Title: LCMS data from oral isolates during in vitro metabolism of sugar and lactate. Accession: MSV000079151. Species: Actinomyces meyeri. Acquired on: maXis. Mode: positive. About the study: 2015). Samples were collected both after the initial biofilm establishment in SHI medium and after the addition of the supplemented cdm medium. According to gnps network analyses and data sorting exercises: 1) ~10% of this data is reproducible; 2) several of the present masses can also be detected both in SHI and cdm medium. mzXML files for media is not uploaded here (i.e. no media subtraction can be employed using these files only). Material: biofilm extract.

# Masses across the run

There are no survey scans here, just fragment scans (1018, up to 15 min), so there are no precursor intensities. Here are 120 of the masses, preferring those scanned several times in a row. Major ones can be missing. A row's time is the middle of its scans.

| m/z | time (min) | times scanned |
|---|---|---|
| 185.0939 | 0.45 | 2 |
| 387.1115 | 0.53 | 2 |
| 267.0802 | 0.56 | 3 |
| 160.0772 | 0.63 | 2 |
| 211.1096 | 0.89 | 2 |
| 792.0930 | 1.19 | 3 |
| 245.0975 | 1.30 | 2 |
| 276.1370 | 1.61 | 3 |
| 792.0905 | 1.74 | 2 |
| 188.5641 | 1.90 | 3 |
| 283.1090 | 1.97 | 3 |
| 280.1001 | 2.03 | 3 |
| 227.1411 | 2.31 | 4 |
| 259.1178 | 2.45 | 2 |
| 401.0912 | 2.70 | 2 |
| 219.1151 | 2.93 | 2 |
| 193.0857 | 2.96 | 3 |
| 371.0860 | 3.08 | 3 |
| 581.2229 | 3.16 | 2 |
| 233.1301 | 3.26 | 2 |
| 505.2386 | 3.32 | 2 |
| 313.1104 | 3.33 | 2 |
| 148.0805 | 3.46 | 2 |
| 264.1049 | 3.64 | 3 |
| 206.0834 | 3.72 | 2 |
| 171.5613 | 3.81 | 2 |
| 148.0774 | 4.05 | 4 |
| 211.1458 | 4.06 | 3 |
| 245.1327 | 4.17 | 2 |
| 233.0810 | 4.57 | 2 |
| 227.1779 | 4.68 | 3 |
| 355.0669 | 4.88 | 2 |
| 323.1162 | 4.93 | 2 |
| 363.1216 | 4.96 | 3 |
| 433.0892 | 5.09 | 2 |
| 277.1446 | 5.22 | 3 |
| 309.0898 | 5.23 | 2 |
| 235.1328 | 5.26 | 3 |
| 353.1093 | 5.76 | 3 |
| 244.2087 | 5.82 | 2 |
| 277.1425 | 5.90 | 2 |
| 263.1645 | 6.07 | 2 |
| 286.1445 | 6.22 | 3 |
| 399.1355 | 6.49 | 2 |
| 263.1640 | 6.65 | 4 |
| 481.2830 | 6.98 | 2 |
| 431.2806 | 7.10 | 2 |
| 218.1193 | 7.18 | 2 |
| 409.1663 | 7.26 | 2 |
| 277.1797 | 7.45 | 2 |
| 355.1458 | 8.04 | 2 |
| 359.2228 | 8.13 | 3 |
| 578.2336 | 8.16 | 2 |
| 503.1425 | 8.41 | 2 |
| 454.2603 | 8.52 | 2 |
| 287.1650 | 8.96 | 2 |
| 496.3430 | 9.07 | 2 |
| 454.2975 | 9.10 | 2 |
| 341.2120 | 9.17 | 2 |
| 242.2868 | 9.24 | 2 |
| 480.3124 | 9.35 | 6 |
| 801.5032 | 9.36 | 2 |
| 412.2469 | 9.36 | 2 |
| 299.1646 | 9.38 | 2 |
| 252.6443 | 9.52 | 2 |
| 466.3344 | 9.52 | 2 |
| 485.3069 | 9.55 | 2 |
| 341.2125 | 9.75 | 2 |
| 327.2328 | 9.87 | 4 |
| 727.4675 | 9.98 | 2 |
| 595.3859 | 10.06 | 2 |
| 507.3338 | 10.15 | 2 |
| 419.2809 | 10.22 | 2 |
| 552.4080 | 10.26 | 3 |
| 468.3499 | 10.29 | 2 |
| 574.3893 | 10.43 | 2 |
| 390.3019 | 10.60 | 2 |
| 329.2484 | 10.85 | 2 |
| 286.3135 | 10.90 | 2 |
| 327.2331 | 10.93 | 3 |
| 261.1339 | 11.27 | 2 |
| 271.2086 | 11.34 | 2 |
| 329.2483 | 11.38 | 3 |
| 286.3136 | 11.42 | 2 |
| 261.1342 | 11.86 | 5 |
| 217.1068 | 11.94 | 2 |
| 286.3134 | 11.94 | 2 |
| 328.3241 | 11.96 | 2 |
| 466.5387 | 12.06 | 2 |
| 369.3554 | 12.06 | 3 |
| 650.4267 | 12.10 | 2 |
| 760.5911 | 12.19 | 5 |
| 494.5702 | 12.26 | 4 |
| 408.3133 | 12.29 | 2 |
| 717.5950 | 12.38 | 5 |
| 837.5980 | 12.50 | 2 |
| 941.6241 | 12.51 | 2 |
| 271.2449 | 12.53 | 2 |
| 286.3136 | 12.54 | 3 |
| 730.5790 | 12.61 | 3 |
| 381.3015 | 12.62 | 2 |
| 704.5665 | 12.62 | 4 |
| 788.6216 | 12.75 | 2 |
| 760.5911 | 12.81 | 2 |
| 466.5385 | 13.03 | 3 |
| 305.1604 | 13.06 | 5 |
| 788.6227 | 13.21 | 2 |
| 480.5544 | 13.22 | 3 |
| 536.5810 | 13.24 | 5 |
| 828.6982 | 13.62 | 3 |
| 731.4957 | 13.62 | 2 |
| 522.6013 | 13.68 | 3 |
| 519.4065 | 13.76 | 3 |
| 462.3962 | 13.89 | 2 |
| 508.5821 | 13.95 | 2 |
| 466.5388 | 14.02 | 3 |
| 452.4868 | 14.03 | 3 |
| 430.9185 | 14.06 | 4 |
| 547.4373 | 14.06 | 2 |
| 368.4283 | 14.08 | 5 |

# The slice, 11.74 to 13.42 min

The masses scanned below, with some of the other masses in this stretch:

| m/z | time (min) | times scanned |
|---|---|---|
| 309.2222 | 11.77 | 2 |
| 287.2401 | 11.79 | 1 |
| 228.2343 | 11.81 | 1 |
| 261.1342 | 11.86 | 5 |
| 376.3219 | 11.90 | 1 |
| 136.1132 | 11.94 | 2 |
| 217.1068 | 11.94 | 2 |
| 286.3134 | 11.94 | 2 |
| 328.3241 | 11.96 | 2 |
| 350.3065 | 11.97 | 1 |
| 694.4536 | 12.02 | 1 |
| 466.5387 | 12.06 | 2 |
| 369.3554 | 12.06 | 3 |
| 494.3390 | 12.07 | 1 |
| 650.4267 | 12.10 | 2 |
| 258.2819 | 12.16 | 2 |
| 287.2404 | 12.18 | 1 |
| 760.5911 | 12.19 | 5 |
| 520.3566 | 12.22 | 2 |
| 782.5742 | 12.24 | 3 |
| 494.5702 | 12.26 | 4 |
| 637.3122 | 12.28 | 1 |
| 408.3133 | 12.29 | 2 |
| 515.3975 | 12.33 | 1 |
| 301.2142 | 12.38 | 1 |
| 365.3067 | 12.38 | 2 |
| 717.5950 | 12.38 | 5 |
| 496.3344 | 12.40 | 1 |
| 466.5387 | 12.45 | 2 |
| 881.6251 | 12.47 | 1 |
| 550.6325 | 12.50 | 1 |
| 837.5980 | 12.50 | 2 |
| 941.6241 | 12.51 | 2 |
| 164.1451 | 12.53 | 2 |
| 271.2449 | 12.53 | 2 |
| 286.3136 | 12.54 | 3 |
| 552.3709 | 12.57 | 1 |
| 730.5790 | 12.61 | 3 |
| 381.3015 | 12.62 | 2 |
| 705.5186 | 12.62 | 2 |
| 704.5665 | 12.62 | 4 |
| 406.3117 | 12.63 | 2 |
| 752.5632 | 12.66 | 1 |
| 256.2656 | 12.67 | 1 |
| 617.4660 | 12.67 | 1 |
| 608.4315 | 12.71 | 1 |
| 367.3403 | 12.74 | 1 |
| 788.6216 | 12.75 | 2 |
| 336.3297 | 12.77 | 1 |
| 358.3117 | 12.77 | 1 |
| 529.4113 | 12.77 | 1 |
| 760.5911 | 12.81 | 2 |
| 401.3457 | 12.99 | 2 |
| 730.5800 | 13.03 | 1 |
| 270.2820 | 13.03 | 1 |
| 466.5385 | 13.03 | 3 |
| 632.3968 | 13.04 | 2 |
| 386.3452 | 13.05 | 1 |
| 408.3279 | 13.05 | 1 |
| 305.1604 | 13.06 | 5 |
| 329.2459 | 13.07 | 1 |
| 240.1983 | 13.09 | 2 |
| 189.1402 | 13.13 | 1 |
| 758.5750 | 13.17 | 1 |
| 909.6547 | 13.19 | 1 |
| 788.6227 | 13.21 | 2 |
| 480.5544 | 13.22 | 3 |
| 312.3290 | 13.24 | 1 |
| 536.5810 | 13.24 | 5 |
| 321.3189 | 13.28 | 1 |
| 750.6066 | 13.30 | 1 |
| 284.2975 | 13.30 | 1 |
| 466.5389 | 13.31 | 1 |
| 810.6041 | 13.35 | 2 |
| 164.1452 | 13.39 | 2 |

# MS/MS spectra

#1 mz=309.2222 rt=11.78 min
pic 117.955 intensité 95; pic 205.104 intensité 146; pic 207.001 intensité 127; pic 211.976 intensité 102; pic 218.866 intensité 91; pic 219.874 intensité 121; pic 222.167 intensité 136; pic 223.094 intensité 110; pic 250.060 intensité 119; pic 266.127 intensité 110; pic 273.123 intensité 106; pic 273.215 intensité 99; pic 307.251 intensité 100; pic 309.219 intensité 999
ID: Ion formula probably C20H30NaO+. This ion alone may not settle the call.

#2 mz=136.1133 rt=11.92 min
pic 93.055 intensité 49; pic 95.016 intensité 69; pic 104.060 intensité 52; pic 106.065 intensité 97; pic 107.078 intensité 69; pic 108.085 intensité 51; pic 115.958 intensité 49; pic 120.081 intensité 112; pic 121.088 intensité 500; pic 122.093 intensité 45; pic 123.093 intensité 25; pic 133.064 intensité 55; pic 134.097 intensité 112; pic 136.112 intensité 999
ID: Composition C9H14N+; not identified further. This scan alone may not settle the call. Estimated probability 0.90.
Peak formulas, by exact mass: 106.065 C7H8N+ (loss of C2H6); 120.081 C8H10N+ (loss of CH4); 136.112 C9H14N+ (precursor)

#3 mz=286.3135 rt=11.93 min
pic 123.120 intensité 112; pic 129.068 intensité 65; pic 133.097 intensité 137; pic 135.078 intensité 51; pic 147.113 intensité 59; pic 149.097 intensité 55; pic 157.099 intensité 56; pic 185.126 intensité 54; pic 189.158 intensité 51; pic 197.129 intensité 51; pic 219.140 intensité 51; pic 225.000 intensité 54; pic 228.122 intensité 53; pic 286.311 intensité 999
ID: Ion formula probably C18H40NO+. This scan alone may not settle the call.

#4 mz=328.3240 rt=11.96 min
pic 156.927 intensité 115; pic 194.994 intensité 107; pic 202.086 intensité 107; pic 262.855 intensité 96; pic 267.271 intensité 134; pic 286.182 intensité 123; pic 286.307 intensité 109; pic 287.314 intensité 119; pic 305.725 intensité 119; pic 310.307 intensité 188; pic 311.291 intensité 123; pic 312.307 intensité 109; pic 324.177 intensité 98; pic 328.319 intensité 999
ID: Ion formula probably C20H42NO2+.

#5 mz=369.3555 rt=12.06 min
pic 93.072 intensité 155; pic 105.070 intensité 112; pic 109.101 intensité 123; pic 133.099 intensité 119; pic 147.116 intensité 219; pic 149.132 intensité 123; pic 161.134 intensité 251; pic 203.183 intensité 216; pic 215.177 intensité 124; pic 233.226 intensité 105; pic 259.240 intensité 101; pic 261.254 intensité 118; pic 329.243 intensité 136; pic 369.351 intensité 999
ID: Ion formula probably C27H45+. This scan alone may not settle the call.

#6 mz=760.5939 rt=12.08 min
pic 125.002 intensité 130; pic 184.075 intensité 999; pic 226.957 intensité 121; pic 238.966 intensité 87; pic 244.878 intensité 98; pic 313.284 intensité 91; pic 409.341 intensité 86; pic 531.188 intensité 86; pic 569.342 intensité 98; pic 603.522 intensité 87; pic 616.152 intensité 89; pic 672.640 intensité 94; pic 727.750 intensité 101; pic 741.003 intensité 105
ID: Probably PC 34:1, C42H82NO8P, as [M+H]+. Estimated probability 0.74.

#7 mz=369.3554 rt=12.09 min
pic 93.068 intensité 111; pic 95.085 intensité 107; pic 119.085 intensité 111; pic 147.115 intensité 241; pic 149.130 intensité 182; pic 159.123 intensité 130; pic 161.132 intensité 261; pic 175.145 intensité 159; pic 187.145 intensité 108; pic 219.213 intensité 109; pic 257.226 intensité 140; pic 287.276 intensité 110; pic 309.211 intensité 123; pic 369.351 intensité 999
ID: [M+H-H2O]+ of C27H46O; a weak lead is Cholesterol, CC(C)CCCC(C)C1CCC2C3CC=C4CC(O)CCC4(C)C3CCC12C or something close to it.

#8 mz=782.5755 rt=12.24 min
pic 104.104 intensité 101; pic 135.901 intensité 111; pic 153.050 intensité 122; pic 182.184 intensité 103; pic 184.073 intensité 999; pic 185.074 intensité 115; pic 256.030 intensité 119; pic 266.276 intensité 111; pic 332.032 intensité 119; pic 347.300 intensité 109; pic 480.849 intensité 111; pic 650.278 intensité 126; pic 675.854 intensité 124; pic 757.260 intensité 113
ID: Appears at about the same time as scan 6, and together they fit one molecule, C42H82NO8P, as [M+H]+ there and [M+Na]+ here. That would make the ion C42H82NNaO8P+.

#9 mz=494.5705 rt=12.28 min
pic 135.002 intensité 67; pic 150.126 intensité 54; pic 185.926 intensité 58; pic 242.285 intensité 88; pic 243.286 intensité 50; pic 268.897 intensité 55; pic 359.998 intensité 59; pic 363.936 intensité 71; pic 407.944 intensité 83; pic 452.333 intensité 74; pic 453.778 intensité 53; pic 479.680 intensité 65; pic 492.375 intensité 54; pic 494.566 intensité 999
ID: Ion formula probably C34H72N+. This scan alone may not settle the call.

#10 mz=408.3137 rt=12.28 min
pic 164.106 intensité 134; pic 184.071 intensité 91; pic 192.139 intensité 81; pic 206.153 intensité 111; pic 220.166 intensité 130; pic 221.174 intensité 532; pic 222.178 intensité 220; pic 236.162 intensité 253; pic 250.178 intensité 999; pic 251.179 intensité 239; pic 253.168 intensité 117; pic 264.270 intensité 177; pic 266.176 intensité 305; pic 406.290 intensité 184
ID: Candidate ion formulas, none certain: C24H42NO4+ 0.81. The first would be C24H41NO4 as [M+H]+. Assuming C24H42NO4+: fragments: 266.176 C15H24NO3+, 264.270 C18H34N+, 250.178 C15H24NO2+, 236.162 C14H22NO2+, 221.174 C11H25O4+, 206.153 C13H20NO+, 192.139 C12H18NO+, 164.106 C10H14NO+.

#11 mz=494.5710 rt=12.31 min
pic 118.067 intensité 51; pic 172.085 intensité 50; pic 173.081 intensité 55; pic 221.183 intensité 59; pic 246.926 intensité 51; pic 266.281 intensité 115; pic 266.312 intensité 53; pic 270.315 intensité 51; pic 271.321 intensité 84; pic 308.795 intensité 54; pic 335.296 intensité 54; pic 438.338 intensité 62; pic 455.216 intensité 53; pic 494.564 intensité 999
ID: Ion formula probably C34H72N+. This scan alone may not settle the call.

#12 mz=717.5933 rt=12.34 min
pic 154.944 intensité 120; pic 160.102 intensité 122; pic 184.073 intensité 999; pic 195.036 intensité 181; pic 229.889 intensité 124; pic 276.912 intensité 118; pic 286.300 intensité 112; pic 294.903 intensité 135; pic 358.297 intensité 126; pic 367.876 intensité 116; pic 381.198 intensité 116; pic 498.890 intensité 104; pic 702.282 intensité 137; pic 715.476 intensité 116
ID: Fragments are those of a sphingomyelin. Mass fits SM 35:1;O2, C40H81N2O6P, as [M+H]+. Only the total of carbons and double bonds is known.

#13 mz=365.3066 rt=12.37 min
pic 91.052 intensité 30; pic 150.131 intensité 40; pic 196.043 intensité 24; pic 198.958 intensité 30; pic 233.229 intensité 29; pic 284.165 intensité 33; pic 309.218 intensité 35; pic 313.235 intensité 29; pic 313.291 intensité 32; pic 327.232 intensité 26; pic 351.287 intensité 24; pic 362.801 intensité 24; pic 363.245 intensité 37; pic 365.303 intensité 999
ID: Composition C21H42NaO3+; not identified further. This ion alone may not settle the call.

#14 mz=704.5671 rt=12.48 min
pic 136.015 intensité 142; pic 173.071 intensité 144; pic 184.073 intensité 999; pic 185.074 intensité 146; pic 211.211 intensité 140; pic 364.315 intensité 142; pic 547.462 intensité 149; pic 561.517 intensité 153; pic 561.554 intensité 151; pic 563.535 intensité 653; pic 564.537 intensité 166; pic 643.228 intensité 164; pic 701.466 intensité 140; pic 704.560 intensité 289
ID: Tentatively the lipid PC O-31:1 (C39H78NO7P, [M+H]+). This scan alone may not settle the call. Estimated probability 0.69.
Peak formulas, by exact mass: 136.015 C3H7NO3P+; 184.073 C5H15NO4P+; 563.535 C37H71O3+; 704.560 C39H79NO7P+ (precursor)

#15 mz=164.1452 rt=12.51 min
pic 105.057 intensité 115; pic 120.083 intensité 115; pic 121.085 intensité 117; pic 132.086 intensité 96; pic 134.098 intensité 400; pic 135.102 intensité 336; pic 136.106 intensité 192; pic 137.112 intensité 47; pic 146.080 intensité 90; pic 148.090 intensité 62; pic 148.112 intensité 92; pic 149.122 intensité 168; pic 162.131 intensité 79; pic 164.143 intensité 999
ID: Composition C11H18N+; not identified further. This scan alone may not settle the call.

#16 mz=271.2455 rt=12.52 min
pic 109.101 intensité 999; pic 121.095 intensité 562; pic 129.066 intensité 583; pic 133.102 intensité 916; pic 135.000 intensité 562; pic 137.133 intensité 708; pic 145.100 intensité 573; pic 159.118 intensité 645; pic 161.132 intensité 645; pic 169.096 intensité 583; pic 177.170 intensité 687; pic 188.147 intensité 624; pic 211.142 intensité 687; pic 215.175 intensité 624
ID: Ion formula probably C20H31+. This scan alone may not settle the call.

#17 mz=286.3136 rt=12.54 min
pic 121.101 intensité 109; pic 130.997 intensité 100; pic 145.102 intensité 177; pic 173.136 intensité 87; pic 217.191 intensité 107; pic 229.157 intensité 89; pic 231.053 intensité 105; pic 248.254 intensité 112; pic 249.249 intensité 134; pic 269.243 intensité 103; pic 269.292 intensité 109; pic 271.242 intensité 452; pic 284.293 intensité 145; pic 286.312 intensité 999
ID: Ion formula probably C18H40NO+. This scan alone may not settle the call.

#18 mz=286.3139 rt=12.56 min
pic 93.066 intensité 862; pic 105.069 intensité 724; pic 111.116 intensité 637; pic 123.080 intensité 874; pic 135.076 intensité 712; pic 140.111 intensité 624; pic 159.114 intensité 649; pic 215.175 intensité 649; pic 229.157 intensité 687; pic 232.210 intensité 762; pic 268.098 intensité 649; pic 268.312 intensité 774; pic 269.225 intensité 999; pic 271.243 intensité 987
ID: Ion formula probably C18H40NO+. This scan alone may not settle the call.

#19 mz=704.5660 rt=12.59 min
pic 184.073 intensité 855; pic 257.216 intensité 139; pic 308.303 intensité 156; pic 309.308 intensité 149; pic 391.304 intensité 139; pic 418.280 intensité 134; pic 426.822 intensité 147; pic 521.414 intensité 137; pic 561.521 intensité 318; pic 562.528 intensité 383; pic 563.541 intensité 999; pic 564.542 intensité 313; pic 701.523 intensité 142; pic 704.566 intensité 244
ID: Ion formula probably C39H79NO7P+. This scan alone may not settle the call. Estimated probability 0.70.
Peak formulas, by exact mass: 562.528 C33H73NO3P+; 563.541 C37H71O3+

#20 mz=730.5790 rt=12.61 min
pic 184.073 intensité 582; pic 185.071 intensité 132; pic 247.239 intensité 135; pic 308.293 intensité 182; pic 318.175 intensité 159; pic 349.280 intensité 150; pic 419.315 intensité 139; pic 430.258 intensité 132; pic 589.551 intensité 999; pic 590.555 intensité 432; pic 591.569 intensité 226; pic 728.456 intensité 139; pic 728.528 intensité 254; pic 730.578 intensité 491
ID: Ion formula probably C41H81NO7P+. Estimated probability 0.80. Likely class: Glycerophospholipids.
Peak formulas, by exact mass: 184.073 C5H15NO4P+; 247.239 C18H31+; 308.293 C20H38NO+; 589.551 C39H73O3+; 591.569 C39H75O3+; 730.578 C41H81NO7P+ (precursor)

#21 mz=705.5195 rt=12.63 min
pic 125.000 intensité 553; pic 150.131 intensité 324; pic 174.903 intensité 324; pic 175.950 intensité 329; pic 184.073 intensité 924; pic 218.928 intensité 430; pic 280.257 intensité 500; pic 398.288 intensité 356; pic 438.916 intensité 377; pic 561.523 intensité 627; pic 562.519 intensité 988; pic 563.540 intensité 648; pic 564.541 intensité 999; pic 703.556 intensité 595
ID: Ion formula probably C37H74N2O8P+.

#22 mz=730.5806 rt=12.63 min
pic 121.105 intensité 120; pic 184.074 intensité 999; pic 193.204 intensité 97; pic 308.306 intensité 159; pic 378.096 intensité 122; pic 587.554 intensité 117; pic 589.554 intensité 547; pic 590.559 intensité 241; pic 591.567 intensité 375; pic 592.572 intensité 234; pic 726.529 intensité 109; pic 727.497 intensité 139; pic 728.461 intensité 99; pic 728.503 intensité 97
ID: Composition C41H81NO7P+; not identified further. Estimated probability 0.92. Likely class: Glycerophospholipids. This scan alone may not settle the call.
Peak formulas, by exact mass: 589.554 C39H73O3+

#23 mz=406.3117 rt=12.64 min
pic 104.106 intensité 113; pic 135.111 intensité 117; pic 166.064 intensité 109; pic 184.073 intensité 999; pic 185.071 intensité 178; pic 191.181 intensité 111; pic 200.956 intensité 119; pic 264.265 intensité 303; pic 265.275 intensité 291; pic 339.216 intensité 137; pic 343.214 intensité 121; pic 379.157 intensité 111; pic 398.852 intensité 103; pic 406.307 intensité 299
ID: Candidate ion formulas, none certain: C28H40NO+ 0.58; C21H45NO4P+ 0.21. The first would be C28H39NO as [M+H]+. Assuming C28H40NO+: assigned product ions: 264.265 C18H34N+, 191.181 C14H23+, 166.064 C12H8N+, 104.106 C5H14NO+.

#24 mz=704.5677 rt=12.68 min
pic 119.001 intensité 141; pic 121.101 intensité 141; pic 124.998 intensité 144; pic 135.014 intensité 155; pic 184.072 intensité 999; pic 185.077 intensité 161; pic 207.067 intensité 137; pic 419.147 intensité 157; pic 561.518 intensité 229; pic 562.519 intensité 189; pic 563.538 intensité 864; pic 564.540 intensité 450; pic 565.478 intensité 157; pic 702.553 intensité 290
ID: Tentatively the lipid PC O-31:1 (C39H78NO7P, [M+H]+). This scan alone may not settle the call. Estimated probability 0.64.
Peak formulas, by exact mass: 121.101 C9H13+; 124.998 C2H6O4P+; 184.072 C5H15NO4P+; 562.519 C36H68NO3+; 563.538 C37H71O3+

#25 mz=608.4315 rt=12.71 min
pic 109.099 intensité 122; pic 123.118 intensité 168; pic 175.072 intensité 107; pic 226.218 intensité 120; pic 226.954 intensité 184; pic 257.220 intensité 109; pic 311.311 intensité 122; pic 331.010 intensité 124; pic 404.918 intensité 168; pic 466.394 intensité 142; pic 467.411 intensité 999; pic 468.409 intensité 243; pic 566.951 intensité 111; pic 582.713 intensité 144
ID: Fragments are those of a phosphatidylethanolamine. Mass fits PE 26:0, C31H62NO8P, as [M+H]+.
Peak formulas, by exact mass: 109.099 C8H13+; 123.118 C9H15+; 226.218 C14H28NO+; 467.411 C29H55O4+

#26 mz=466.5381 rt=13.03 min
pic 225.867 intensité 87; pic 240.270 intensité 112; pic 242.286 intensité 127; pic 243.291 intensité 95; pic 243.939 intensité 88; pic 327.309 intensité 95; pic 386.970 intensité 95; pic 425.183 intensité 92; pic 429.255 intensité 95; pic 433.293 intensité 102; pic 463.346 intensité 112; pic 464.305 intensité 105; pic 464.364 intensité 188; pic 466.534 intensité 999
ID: Ion formula probably C32H68N+. This scan alone may not settle the call.

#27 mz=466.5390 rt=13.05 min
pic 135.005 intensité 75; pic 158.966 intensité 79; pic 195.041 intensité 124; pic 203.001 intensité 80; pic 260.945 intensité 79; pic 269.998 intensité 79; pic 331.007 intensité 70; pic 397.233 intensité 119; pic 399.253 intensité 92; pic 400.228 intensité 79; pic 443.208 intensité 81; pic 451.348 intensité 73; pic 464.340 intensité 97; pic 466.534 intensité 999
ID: Ion formula probably C32H68N+. This scan alone may not settle the call.

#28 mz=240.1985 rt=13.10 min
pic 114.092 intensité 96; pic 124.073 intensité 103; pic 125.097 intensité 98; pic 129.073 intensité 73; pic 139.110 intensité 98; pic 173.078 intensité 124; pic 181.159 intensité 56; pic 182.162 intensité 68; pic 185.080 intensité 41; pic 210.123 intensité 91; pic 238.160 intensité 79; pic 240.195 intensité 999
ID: Ion formula probably C14H26NO2+. This scan alone may not settle the call.

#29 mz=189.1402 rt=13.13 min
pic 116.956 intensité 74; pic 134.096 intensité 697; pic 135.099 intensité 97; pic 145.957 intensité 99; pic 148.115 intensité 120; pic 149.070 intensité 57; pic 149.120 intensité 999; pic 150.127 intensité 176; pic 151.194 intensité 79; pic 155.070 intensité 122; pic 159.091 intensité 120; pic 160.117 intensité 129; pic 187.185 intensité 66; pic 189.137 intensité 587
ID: Composition C12H17N2+; not identified further. Estimated probability 0.99.
Peak formulas, by exact mass: 134.096 C9H12N+ (loss of C3H5N); 150.127 C10H16N+ (loss of C2HN); 159.091 C10H11N2+ (loss of C2H6); 189.137 C12H17N2+ (precursor)

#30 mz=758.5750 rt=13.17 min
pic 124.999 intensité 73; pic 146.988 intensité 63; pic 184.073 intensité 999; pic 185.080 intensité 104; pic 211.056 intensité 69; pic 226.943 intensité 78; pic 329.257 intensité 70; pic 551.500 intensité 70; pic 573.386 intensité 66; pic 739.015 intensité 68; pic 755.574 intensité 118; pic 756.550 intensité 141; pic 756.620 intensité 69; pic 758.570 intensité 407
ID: PC 34:2, C42H80NO8P, [M+H]+; phosphatidylcholine by its class-specific fragments.
Peak formulas, by exact mass: 124.999 C2H6O4P+; 185.080 C9H13O4+; 573.386 C31H58O7P+; 758.570 C42H81NO8P+ (precursor)

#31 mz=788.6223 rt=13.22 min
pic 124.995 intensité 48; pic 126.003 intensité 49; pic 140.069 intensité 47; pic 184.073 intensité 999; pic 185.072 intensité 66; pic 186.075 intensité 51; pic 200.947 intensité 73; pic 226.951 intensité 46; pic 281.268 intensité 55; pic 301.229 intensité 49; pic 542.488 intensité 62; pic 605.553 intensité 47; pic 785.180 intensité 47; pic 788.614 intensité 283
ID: phosphatidylcholine; PC 36:1; C44H86NO8P; [M+H]+.
Peak formulas, by exact mass: 140.069 C7H10NO2+; 186.075 C8H12NO4+; 605.553 C39H73O4+; 788.614 C44H87NO8P+ (precursor)

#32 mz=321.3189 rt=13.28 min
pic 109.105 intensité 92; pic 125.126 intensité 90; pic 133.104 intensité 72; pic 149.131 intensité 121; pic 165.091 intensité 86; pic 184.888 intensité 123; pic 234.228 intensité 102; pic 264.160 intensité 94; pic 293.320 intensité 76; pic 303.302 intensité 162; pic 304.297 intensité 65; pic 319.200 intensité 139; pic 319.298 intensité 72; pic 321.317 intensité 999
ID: Ion formula probably C22H41O+. This scan alone may not settle the call.

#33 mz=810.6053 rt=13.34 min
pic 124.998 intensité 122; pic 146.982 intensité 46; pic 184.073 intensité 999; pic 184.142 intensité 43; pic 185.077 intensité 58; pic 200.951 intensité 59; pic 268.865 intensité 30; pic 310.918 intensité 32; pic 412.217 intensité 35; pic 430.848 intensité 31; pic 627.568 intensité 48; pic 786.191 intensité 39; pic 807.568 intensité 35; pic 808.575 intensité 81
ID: Likely formula C46H84NO8P ([M+H]+, ion C46H85NO8P+). Estimated probability 0.97. Likely class: Glycerophospholipids.
Peak formulas, by exact mass: 124.998 C2H6O4P+; 184.073 C5H15NO4P+

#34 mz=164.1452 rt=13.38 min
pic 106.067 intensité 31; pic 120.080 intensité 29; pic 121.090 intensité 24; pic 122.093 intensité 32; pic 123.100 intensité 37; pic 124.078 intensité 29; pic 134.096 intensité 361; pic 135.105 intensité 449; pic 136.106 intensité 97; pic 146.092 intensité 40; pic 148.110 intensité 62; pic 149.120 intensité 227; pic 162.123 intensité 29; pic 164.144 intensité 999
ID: Likely formula C11H17N ([M+H]+, ion C11H18N+). Estimated probability 0.99. Likely class: Pyridines and derivatives.
Peak formulas, by exact mass: 120.080 C8H10N+ (loss of C3H8); 134.096 C9H12N+ (loss of C2H6); 148.110 C10H14N+ (loss of CH4); 164.144 C11H18N+ (precursor)

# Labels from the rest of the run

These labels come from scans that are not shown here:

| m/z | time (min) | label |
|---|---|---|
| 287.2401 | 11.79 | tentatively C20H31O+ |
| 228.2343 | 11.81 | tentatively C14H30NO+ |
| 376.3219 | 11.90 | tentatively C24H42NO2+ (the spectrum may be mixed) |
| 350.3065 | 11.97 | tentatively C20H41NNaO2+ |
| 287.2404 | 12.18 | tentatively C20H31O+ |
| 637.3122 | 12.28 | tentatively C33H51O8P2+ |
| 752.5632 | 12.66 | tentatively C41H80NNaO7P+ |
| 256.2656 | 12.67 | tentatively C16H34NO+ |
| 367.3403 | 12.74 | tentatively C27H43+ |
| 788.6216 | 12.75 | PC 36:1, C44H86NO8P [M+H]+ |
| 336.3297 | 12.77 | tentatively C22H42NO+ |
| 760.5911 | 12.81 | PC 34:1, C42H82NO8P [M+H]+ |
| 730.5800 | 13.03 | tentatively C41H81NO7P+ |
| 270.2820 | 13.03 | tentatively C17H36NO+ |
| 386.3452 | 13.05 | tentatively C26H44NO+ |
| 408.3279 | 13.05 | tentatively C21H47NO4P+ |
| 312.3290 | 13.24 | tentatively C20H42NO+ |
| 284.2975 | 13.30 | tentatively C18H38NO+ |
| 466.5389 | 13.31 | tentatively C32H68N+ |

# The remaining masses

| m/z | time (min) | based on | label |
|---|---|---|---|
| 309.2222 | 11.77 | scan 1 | tentatively C20H30NaO+ |
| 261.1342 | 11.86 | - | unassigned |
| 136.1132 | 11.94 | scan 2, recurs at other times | probably C9H14N+ (perhaps background, or a peak's tail) |
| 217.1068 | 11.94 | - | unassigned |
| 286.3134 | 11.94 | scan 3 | tentatively C18H40NO+ |
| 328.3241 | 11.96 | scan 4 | tentatively C20H42NO2+ |
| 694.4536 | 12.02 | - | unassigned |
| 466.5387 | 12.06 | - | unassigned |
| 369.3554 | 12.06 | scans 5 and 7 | tentatively Cholesterol or an isomer, C27H46O [M+H-H2O]+ |
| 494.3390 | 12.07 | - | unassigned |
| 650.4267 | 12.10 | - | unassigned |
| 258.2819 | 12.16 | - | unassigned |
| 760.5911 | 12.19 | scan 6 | likely PC 34:1, C42H82NO8P [M+H]+ |
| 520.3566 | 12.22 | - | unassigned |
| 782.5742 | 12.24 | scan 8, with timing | probably [M+Na]+ of the molecule that gives 760.5911 (likely PC 34:1) |
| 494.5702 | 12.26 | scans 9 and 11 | tentatively C34H72N+ |
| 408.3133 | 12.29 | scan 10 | unassigned |
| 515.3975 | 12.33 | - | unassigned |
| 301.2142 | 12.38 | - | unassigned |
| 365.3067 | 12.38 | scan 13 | probably C21H42NaO3+ |
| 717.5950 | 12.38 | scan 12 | SM 35:1;O2, C40H81N2O6P [M+H]+ |
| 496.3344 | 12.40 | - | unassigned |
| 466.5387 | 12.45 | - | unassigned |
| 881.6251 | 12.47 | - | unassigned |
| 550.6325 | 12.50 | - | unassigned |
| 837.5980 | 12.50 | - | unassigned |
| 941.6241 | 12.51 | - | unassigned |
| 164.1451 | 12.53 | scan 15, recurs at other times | probably C11H18N+ (perhaps background, or a peak's tail) |
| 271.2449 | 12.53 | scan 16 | tentatively C20H31+ |
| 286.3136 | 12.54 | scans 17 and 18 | tentatively C18H40NO+ |
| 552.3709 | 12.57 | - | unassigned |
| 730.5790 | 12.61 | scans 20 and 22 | tentatively C41H81NO7P+ |
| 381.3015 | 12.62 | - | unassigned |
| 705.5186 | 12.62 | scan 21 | tentatively C37H74N2O8P+ |
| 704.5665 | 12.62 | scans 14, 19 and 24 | tentatively PC O-31:1, C39H78NO7P [M+H]+ |
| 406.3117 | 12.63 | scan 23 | unassigned |
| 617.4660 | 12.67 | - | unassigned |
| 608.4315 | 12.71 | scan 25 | PE 26:0, C31H62NO8P [M+H]+ |
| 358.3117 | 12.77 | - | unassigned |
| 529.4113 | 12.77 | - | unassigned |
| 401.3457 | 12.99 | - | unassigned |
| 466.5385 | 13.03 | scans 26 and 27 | tentatively C32H68N+ |
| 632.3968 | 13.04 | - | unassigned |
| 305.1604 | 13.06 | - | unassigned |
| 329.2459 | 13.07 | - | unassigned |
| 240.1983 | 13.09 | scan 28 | tentatively C14H26NO2+ |
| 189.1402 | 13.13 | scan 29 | C12H17N2+ |
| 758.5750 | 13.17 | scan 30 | PC 34:2, C42H80NO8P [M+H]+ |
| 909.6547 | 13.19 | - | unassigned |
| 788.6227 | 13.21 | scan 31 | PC 36:1, C44H86NO8P [M+H]+ |
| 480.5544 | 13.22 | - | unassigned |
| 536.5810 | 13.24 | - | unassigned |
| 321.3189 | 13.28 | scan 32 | tentatively C22H41O+ |
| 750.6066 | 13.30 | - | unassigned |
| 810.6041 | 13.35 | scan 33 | probably C46H84NO8P [M+H]+ |
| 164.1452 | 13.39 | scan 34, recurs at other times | probably C11H17N [M+H]+ (perhaps background, or a peak's tail) |

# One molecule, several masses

- At 12.19 min, 2 masses probably come from one molecule, likely PC 34:1 (C42H82NO8P): 760.5911 [M+H]+ and 782.5742 [M+Na]+.